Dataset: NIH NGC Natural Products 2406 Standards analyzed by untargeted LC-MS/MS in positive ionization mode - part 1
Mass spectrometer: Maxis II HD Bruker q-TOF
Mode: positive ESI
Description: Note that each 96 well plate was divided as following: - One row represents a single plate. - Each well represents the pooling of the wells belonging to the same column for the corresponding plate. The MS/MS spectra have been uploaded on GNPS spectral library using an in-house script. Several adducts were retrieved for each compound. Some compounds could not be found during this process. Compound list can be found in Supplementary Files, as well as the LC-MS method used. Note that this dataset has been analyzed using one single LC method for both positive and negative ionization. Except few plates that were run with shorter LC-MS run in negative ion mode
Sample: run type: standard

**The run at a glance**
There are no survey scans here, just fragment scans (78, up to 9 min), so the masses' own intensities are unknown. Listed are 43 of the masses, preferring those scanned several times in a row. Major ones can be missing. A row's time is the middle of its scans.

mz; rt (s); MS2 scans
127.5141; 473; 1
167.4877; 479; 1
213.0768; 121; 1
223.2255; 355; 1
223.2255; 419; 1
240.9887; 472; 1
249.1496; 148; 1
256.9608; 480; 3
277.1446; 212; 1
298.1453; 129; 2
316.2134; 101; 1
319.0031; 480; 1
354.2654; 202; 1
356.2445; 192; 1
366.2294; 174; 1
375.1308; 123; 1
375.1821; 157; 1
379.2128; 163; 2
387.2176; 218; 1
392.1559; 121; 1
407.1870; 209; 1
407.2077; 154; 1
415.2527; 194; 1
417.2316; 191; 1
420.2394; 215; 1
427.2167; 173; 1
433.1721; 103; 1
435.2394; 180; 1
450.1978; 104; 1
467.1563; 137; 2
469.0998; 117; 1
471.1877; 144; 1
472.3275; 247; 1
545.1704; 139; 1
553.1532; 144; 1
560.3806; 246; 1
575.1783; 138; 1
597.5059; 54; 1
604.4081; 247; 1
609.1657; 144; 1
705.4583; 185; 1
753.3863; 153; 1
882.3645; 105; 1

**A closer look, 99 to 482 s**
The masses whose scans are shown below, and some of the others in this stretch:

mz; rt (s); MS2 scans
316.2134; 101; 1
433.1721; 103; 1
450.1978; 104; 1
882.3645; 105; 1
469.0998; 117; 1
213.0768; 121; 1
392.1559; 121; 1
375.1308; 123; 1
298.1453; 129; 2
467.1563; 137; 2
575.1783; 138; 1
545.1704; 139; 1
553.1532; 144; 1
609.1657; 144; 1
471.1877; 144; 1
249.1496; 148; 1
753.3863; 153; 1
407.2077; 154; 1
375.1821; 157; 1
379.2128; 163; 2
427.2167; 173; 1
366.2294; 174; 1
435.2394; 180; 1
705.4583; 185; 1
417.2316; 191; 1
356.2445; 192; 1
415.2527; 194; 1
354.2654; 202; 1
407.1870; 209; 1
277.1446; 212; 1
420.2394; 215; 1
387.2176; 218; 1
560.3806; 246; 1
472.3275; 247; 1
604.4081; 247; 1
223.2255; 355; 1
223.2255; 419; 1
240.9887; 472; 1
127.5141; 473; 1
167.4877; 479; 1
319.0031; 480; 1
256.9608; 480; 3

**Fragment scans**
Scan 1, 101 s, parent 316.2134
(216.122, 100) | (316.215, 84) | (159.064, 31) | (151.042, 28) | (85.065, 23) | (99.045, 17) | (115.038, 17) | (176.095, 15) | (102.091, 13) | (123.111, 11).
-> Tentatively COC(=O)CCC(=O)OCCN1C(C)(C)CC(O)CC1(C)C (C16H29NO5, [M+H]+).
Ranked candidates for C16H29NO5 [M+H]+: COC(=O)CCC(=O)OCCN1C(C)(C)CC(O)CC1(C)C: 0.61; other: 0.39
Peak assignments: 85.065 C5H9O+; 99.045 C5H7O2+; 102.091 C5H12NO+; 115.038 C5H7O3+; 159.064 C7H11O4+; 216.122 C10H18NO4+; 316.215 C16H30NO5+ precursor

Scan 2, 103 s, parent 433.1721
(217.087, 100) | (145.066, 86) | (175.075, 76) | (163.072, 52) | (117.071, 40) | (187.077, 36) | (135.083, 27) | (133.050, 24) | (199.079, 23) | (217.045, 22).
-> The ion is C19H29O11+. Likely class: Phenols.
Peak assignments: 117.071 C9H9+; 133.050 C5H9O4+; 145.066 C10H9O+; 175.075 C11H11O2+; 187.077 C12H11O2+; 199.079 C6H15O7+; 217.087 C13H13O3+

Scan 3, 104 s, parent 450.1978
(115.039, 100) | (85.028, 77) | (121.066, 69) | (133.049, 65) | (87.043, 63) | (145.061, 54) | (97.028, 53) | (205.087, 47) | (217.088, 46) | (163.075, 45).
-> The ion is C19H32NO11+. Likely class: Phenols.
Peak assignments: 85.028 C4H5O2+; 87.043 C4H7O2+; 97.028 C5H5O2+; 115.039 C5H7O3+; 121.066 C8H9O+; 133.049 C5H9O4+; 163.075 C10H11O2+; 205.087 C12H13O3+

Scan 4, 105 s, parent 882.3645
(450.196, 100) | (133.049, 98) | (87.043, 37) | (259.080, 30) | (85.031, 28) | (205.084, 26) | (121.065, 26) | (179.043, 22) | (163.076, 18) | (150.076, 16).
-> Likely osmanthuside H, OCC1(O)COC(OCC2OC(OCCc3ccc(O)cc3)C(O)C(O)C2O)C1O or a close isomer (C19H28O11, [2M+NH4]+). Another ion of the same compound would help confirm this.
Peak assignments: 87.043 C4H7O2+; 121.065 C8H9O+; 133.049 C5H9O4+; 150.076 C5H12NO4+; 163.076 C10H11O2+; 205.084 C12H13O3+; 259.080 C11H15O7+

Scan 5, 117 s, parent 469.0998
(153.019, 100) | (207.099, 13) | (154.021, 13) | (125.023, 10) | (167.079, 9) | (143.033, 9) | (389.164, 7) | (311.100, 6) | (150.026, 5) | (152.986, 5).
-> [M+H]+ of C20H20O13; a weak lead is ginnalin A, O=C(OCC1OCC(OC(=O)c2cc(O)c(O)c(O)c2)C(O)C1O)c1cc(O)c(O)c(O)c1 or something close to it.
Ranked candidates for C20H20O13 [M+H]+: ginnalin A, O=C(OCC1OCC(OC(=O)c2cc(O)c(O)c(O)c2)C(O)C1O)c1cc(O)c(O)c(O)c1: 0.31; O=C(OCC1OCC(O)C(OC(=O)c2cc(O)c(O)c(O)c2)C1O)c1cc(O)c(O)c(O)c1: 0.04; maplexin C, O=C(OC1COC(CO)C(O)C1OC(=O)c1cc(O)c(O)c(O)c1)c1cc(O)c(O)c(O)c1: 0.04; other: 0.61
Peak assignments: 125.023 C6H5O3+; 143.033 C6H7O4+; 153.019 C7H5O4+; 207.099 C12H15O3+

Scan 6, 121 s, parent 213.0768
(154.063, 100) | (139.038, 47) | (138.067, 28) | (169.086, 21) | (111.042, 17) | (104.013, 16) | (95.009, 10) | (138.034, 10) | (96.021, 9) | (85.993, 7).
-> Tentatively 3,4,5-Trimethoxybenzoic acid, COc1cc(C(=O)O)cc(OC)c1OC (C10H12O5, [M+H]+). Likely class: Benzene and substituted derivatives.
Ranked candidates for C10H12O5 [M+H]+: 3,4,5-Trimethoxybenzoic acid, COc1cc(C(=O)O)cc(OC)c1OC: 0.54; other: 0.46
Peak assignments: 111.042 C6H7O2+; 139.038 C7H7O3+ (loss of C3H6O2); 169.086 C9H13O3+ (loss of CO2)

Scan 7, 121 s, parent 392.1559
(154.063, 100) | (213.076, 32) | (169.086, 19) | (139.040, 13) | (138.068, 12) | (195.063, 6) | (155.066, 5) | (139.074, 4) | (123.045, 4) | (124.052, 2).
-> [M+NH4]+ of C16H22O10; a weak lead is 1-O-(3,4,5-Trimethoxybenzoyl)-b-D-glucopyranoside, COc1cc(C(=O)OC2OC(CO)C(O)C(O)C2O)cc(OC)c1OC or something close to it. Likely class: Tannins.
Peak assignments: 139.040 C7H7O3+; 169.086 C9H13O3+; 195.063 C10H11O4+; 213.076 C10H13O5+

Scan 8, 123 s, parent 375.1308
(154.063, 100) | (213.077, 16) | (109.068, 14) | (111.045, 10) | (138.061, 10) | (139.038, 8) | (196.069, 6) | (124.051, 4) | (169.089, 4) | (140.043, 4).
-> Comes out with scan 7, and together they fit one molecule, C16H22O10, as [M+NH4]+ there and [M+H]+ here. [M+H]+ of C16H22O10; a weak lead is 1-O-(3,4,5-Trimethoxybenzoyl)-b-D-glucopyranoside, COc1cc(C(=O)OC2OC(CO)C(O)C(O)C2O)cc(OC)c1OC or something close to it. Likely class: Tannins.
Ranked candidates for C16H22O10 [M+H]+: 1-O-(3,4,5-Trimethoxybenzoyl)-b-D-glucopyranoside, COc1cc(C(=O)OC2OC(CO)C(O)C(O)C2O)cc(OC)c1OC: 0.32; other: 0.68
Peak assignments: 111.045 C6H7O2+; 139.038 C7H7O3+; 213.077 C10H13O5+

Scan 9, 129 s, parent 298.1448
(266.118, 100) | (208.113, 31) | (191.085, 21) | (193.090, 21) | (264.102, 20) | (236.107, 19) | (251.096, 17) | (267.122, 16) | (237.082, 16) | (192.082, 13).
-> Tentatively Erythraline, COC1C=CC2=CCN3CCc4cc5c(cc4C23C1)OCO5 (C18H19NO3, [M+H]+).
Ranked candidates for C18H19NO3 [M+H]+: Erythraline, COC1C=CC2=CCN3CCc4cc5c(cc4C23C1)OCO5: 0.59; other: 0.41
Peak assignments: 191.085 C15H11+; 192.082 C14H10N+; 208.113 C15H14N+ (loss of C3H6O3); 236.107 C16H14NO+ (loss of C2H6O2); 264.102 C17H14NO2+; 266.118 C17H16NO2+ (loss of CH4O)

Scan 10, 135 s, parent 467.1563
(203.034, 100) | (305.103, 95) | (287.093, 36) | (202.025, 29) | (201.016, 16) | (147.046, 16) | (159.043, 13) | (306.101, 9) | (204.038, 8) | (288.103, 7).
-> Likely formula C22H26O11 ([M+H]+, ion C22H27O11+). Likely class: Coumarins and derivatives.
Ranked candidates for C22H26O11 [M+H]+: CC(C)(OC1OC(CO)C(O)C(O)C1O)C(O)COc1c2ccoc2cc2oc(=O)ccc12: 0.27; CC(C)(OC1OC(CO)C(O)C(O)C1O)C(O)COc1c2occc2cc2ccc(=O)oc12: 0.04; other: 0.69
Peak assignments: 147.046 C9H7O2+; 159.043 C10H7O2+; 203.034 C11H7O4+; 287.093 C16H15O5+; 305.103 C16H17O6+

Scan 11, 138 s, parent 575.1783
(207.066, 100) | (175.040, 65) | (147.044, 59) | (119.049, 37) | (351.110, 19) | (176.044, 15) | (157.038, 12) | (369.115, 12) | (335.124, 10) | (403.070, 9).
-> Ion formula probably C28H31O13+.
Ranked candidates for C28H30O13 [M+H]+: COC(=O)C1(O)CC(OC(=O)C=Cc2ccc(O)c(O)c2)C(O)C(OC(=O)C=Cc2cc(OC)c(O)c(OC)c2)C1: 0.15; COC(=O)C1(O)CC(O)C(OC(=O)C=Cc2cc(OC)c(O)c(OC)c2)C(OC(=O)C=Cc2ccc(O)c(O)c2)C1: 0.08; COC(=O)C1(O)CC(O)C(OC(=O)C=Cc2ccc(O)c(O)c2)C(OC(=O)C=Cc2cc(OC)c(O)c(OC)c2)C1: 0.07; other: 0.70
Peak assignments: 119.049 C8H7O+; 147.044 C9H7O2+; 175.040 C10H7O3+; 207.066 C11H11O4+; 369.115 C17H21O9+; 403.070 C19H15O10+

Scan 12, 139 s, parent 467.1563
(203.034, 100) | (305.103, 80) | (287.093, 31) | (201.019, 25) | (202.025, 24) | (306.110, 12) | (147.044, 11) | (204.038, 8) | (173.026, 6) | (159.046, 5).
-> Likely formula C22H26O11 ([M+H]+, ion C22H27O11+). Likely class: Coumarins and derivatives.
Ranked candidates for C22H26O11 [M+H]+: CC(C)(OC1OC(CO)C(O)C(O)C1O)C(O)COc1c2ccoc2cc2oc(=O)ccc12: 0.27; CC(C)(OC1OC(CO)C(O)C(O)C1O)C(O)COc1c2occc2cc2ccc(=O)oc12: 0.04; other: 0.69
Peak assignments: 147.044 C9H7O2+; 203.034 C11H7O4+; 287.093 C16H15O5+; 305.103 C16H17O6+

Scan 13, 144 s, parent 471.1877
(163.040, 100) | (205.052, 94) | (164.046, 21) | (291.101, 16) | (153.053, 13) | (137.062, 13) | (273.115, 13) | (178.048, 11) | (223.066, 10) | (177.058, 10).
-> Likely formula C22H30O11 ([M+H]+, ion C22H31O11+). A better scan would help confirm this.
Ranked candidates for C22H30O11 [M+H]+: COc1cc2oc(=O)ccc2c(OC)c1CC(O)C(C)(C)OC1OC(CO)C(O)C(O)C1O: 0.21; COc1cc(OC)c2ccc(=O)oc2c1CC(O)C(C)(C)OC1OC(CO)C(O)C(O)C1O (in silico): 0.04; COc1cc2oc(=O)ccc2c(OC)c1CC(OC1OC(CO)C(O)C(O)C1O)C(C)(C)O: 0.03; other: 0.72
Peak assignments: 137.062 C8H9O2+; 153.053 C8H9O3+; 163.040 C9H7O3+; 205.052 C11H9O4+; 273.115 C16H17O4+; 291.101 C19H15O3+

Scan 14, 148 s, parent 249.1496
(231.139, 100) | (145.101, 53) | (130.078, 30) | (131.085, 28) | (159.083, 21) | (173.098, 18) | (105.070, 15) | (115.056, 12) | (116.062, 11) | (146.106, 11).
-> The ion is C15H21O3+.
Peak assignments: 105.070 C8H9+; 131.085 C10H11+; 145.101 C11H13+; 173.098 C12H13O+ (loss of C3H8O2); 231.139 C15H19O2+ (loss of H2O)

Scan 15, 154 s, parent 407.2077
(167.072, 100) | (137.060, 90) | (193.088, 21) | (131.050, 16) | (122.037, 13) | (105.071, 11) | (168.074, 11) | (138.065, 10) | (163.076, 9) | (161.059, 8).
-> Tentatively COc1cc(CCC(O)CC(O)CCc2cc(OC)c(O)c(OC)c2)ccc1O (C22H30O7, [M+H]+). Likely class: Diarylheptanoids.
Ranked candidates for C22H30O7 [M+H]+: COc1cc(CCC(O)CC(O)CCc2cc(OC)c(O)c(OC)c2)ccc1O: 0.63; other: 0.37
Peak assignments: 105.071 C8H9+; 131.050 C9H7O+; 137.060 C8H9O2+; 161.059 C10H9O2+; 163.076 C10H11O2+; 167.072 C9H11O3+

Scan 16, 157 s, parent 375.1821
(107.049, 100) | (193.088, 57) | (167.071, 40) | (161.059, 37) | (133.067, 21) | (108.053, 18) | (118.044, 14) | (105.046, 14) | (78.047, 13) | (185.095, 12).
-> Likely formula C21H26O6 ([M+H]+, ion C21H27O6+).
Ranked candidates for C21H26O6 [M+H]+: C=CCc1cc(OC)c(OC(C)C(O)c2ccc(O)c(OC)c2)c(OC)c1: 0.14; other: 0.86
Peak assignments: 107.049 C7H7O+; 133.067 C9H9O+; 161.059 C10H9O2+; 167.071 C9H11O3+; 185.095 C13H13O+; 193.088 C11H13O3+

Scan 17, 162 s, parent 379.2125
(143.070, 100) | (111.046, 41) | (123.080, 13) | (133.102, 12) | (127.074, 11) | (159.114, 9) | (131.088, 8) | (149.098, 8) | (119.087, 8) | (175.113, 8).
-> Ion formula probably C21H31O6+.
Peak assignments: 111.046 C6H7O2+; 119.087 C9H11+; 123.080 C8H11O+; 127.074 C7H11O2+; 133.102 C10H13+; 143.070 C7H11O3+; 149.098 C10H13O+; 175.113 C12H15O+

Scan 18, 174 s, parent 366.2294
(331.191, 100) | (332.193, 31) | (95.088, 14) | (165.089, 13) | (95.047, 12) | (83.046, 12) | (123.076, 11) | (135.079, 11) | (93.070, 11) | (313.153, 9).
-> Ion formula probably C20H32NO5+.
Peak assignments: 93.070 C7H9+; 95.047 C6H7O+; 135.079 C9H11O+; 165.089 C10H13O2+; 331.191 C20H27O4+ (loss of H2O + NH3)

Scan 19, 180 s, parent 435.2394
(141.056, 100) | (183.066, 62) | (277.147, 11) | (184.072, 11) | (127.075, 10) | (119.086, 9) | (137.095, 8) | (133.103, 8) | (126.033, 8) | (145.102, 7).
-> Likely formula C24H34O7 ([M+H]+, ion C24H35O7+).
Ranked candidates for C24H34O7 [M+H]+: Methyl norpenicyrone, COc1cc(=O)oc(C(C)(O)C=C(C)C(OC)C(C)=CC2(C)OC(C)C3(C)OC23)c1C: 0.44; other: 0.56
Peak assignments: 119.086 C9H11+; 127.075 C7H11O2+; 133.103 C10H13+; 137.095 C9H13O+; 141.056 C7H9O3+; 145.102 C11H13+; 183.066 C9H11O4+

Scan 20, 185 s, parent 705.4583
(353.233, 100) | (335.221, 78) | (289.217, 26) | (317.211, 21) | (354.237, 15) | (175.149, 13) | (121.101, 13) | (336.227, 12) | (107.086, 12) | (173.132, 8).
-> Ion formula probably C40H65O10+.
Peak assignments: 107.086 C8H11+; 121.101 C9H13+; 173.132 C13H17+; 175.149 C13H19+; 289.217 C19H29O2+; 317.211 C20H29O3+; 335.221 C20H31O4+; 353.233 C20H33O5+

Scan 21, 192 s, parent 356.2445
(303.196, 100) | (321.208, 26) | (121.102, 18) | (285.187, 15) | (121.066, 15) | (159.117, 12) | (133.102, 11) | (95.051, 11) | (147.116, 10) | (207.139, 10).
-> Likely formula C19H30O5 ([M+NH4]+, ion C19H34NO5+).
Peak assignments: 95.051 C6H7O+; 121.066 C8H9O+; 121.102 C9H13+; 133.102 C10H13+; 147.116 C11H15+; 159.117 C12H15+; 207.139 C13H19O2+; 285.187 C19H25O2+; 303.196 C19H27O3+ (loss of 2 H2O + NH3); 321.208 C19H29O4+ (loss of H2O + NH3)

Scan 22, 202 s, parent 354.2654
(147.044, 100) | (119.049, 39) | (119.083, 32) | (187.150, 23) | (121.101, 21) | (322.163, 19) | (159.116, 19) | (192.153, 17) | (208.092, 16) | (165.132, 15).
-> Ion formula probably C20H36NO4+.
Peak assignments: 119.049 C8H7O+; 121.101 C9H13+; 147.044 C9H7O2+; 159.116 C12H15+

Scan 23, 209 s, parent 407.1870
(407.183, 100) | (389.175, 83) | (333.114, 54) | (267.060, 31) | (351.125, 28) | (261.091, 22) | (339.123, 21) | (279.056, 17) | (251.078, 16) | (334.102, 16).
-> Ion formula probably C25H27O5+.
Ranked candidates for C25H26O5 [M+H]+: Shamixanthone, C=C(C)C1COc2c(C)cc3oc4c(CC=C(C)C)ccc(O)c4c(=O)c3c2C1O: 0.10; C=C(C)C1COc2c(C)cc3oc4ccc(CC=C(C)C)c(O)c4c(=O)c3c2C1O: 0.07; other: 0.83
Peak assignments: 261.091 C18H13O2+; 333.114 C21H17O4+ (loss of C4H10O); 339.123 C20H19O5+ (loss of C5H8); 351.125 C21H19O5+ (loss of C4H8); 389.175 C25H25O4+ (loss of H2O); 407.183 C25H27O5+ precursor

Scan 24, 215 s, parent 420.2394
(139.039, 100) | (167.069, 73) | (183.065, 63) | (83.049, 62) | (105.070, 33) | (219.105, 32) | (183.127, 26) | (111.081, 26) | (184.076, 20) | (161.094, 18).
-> Ion formula probably C23H34NO6+.
Peak assignments: 83.049 C5H7O+; 105.070 C8H9+; 111.081 C7H11O+; 139.039 C7H7O3+; 167.069 C9H11O3+; 183.065 C9H11O4+; 184.076 C12H10NO+

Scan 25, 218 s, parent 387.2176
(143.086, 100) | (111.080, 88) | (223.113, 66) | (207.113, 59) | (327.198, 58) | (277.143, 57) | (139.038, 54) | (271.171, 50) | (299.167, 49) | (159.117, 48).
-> Ion formula probably C23H31O5+.
Ranked candidates for C23H30O5 [M+H]+: Anecortave acetate, CC(=O)OCC(=O)C1(O)CCC2C3CCC4=CC(=O)CCC4(C)C3=CCC21C: 0.28; other: 0.72
Peak assignments: 111.080 C7H11O+; 139.038 C7H7O3+; 143.086 C11H11+; 159.117 C12H15+; 223.113 C16H15O+; 271.171 C18H23O2+; 277.143 C16H21O4+; 299.167 C19H23O3+ (loss of C4H8O2); 327.198 C21H27O3+ (loss of C2H4O2)

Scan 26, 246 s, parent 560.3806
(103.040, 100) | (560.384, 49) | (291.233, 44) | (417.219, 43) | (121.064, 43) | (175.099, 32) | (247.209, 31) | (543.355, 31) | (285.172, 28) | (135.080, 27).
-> The ion is C29H54NO9+.
Peak assignments: 103.040 C4H7O3+; 121.064 C8H9O+; 135.080 C9H11O+; 247.209 C17H27O+; 285.172 C15H25O5+; 291.233 C19H31O2+; 543.355 C29H51O9+ (loss of NH3); 560.384 C29H54NO9+ precursor

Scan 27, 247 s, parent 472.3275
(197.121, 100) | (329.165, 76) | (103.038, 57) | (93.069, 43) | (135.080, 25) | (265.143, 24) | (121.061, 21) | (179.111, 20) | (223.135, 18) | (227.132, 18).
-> The ion is C25H46NO7+.
Peak assignments: 93.069 C7H9+; 103.038 C4H7O3+; 135.080 C9H11O+; 223.135 C13H19O3+

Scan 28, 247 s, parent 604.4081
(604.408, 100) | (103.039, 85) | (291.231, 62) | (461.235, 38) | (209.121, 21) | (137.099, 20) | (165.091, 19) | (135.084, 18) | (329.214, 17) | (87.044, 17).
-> Ion formula probably C31H58NO10+. A better scan would help confirm this.
Peak assignments: 87.044 C4H7O2+; 103.039 C4H7O3+; 165.091 C10H13O2+; 291.231 C19H31O2+; 461.235 C22H37O10+; 604.408 C31H58NO10+ precursor

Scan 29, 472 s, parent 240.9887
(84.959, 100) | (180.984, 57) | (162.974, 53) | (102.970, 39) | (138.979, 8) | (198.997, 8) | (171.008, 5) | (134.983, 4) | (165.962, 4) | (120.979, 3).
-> Likely inorganic or metal-containing ion.

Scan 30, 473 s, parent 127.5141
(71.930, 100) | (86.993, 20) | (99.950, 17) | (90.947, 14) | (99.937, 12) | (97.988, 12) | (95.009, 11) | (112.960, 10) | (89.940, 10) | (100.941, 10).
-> Likely inorganic or metal-containing ion.

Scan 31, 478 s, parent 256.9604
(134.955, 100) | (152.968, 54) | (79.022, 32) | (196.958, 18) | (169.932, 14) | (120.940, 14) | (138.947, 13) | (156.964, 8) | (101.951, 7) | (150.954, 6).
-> Likely inorganic or metal-containing ion.

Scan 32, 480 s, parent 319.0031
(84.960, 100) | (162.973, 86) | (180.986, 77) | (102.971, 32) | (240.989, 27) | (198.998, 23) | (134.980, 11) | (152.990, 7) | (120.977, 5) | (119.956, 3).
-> Likely inorganic or metal-containing ion.

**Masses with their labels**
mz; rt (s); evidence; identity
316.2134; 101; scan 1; tentatively COC(=O)CCC(=O)OCCN1C(C)(C)CC(O)CC1(C)C, C16H29NO5 [M+H]+, usually a lab contaminant
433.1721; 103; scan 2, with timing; probably [M+H]+ of the molecule that gives 882.3645 (likely osmanthuside H or an isomer)
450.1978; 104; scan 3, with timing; probably [M+NH4]+ of the molecule that gives 882.3645 (likely osmanthuside H or an isomer)
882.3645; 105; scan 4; likely osmanthuside H or an isomer, C19H28O11 [2M+NH4]+
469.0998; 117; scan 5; tentatively ginnalin A or an isomer, C20H20O13 [M+H]+
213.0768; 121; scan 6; tentatively 3,4,5-Trimethoxybenzoic acid, C10H12O5 [M+H]+
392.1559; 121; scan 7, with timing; probably [M+NH4]+ of the molecule that gives 375.1308 (C16H22O10)
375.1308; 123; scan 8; tentatively 1-O-(3,4,5-Trimethoxybenzoyl)-b-D-glucopyranoside or an isomer, C16H22O10 [M+H]+
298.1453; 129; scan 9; tentatively Erythraline, C18H19NO3 [M+H]+
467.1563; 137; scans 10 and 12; probably C22H26O11 [M+H]+
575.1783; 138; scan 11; tentatively C28H31O13+
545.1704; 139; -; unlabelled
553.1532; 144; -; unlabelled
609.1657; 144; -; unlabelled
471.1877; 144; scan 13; probably C22H30O11 [M+H]+
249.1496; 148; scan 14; C15H21O3+
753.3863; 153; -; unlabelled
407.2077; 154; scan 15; tentatively COc1cc(CCC(O)CC(O)CCc2cc(OC)c(O)c(OC)c2)ccc1O, C22H30O7 [M+H]+
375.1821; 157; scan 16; probably C21H26O6 [M+H]+
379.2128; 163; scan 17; tentatively C21H31O6+
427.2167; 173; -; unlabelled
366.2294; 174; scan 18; tentatively C20H32NO5+
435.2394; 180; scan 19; probably C24H34O7 [M+H]+
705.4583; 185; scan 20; tentatively C40H65O10+
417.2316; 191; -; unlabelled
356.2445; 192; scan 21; probably C19H30O5 [M+NH4]+
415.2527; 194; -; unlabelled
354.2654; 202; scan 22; tentatively C20H36NO4+
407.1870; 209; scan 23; tentatively C25H27O5+
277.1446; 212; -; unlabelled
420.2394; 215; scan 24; tentatively C23H34NO6+
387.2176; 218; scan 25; tentatively C23H31O5+
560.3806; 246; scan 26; C29H54NO9+
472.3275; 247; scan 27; C25H46NO7+
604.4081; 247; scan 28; tentatively C31H58NO10+
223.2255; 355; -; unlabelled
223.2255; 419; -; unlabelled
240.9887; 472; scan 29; probably an inorganic or metal-containing ion
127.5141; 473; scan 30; probably an inorganic or metal-containing ion
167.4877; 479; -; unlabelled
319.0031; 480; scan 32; probably an inorganic or metal-containing ion
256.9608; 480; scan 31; probably an inorganic or metal-containing ion

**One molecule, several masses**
- At 105 s, 3 masses probably come from one molecule, likely osmanthuside H or an isomer (C19H28O11): 882.3645 [2M+NH4]+, 433.1721 [M+H]+ and 450.1978 [M+NH4]+.
- At 123 s, 2 masses probably come from one molecule, tentatively 1-O-(3,4,5-Trimethoxybenzoyl)-b-D-glucopyranoside or an isomer (C16H22O10): 375.1308 [M+H]+ and 392.1559 [M+NH4]+.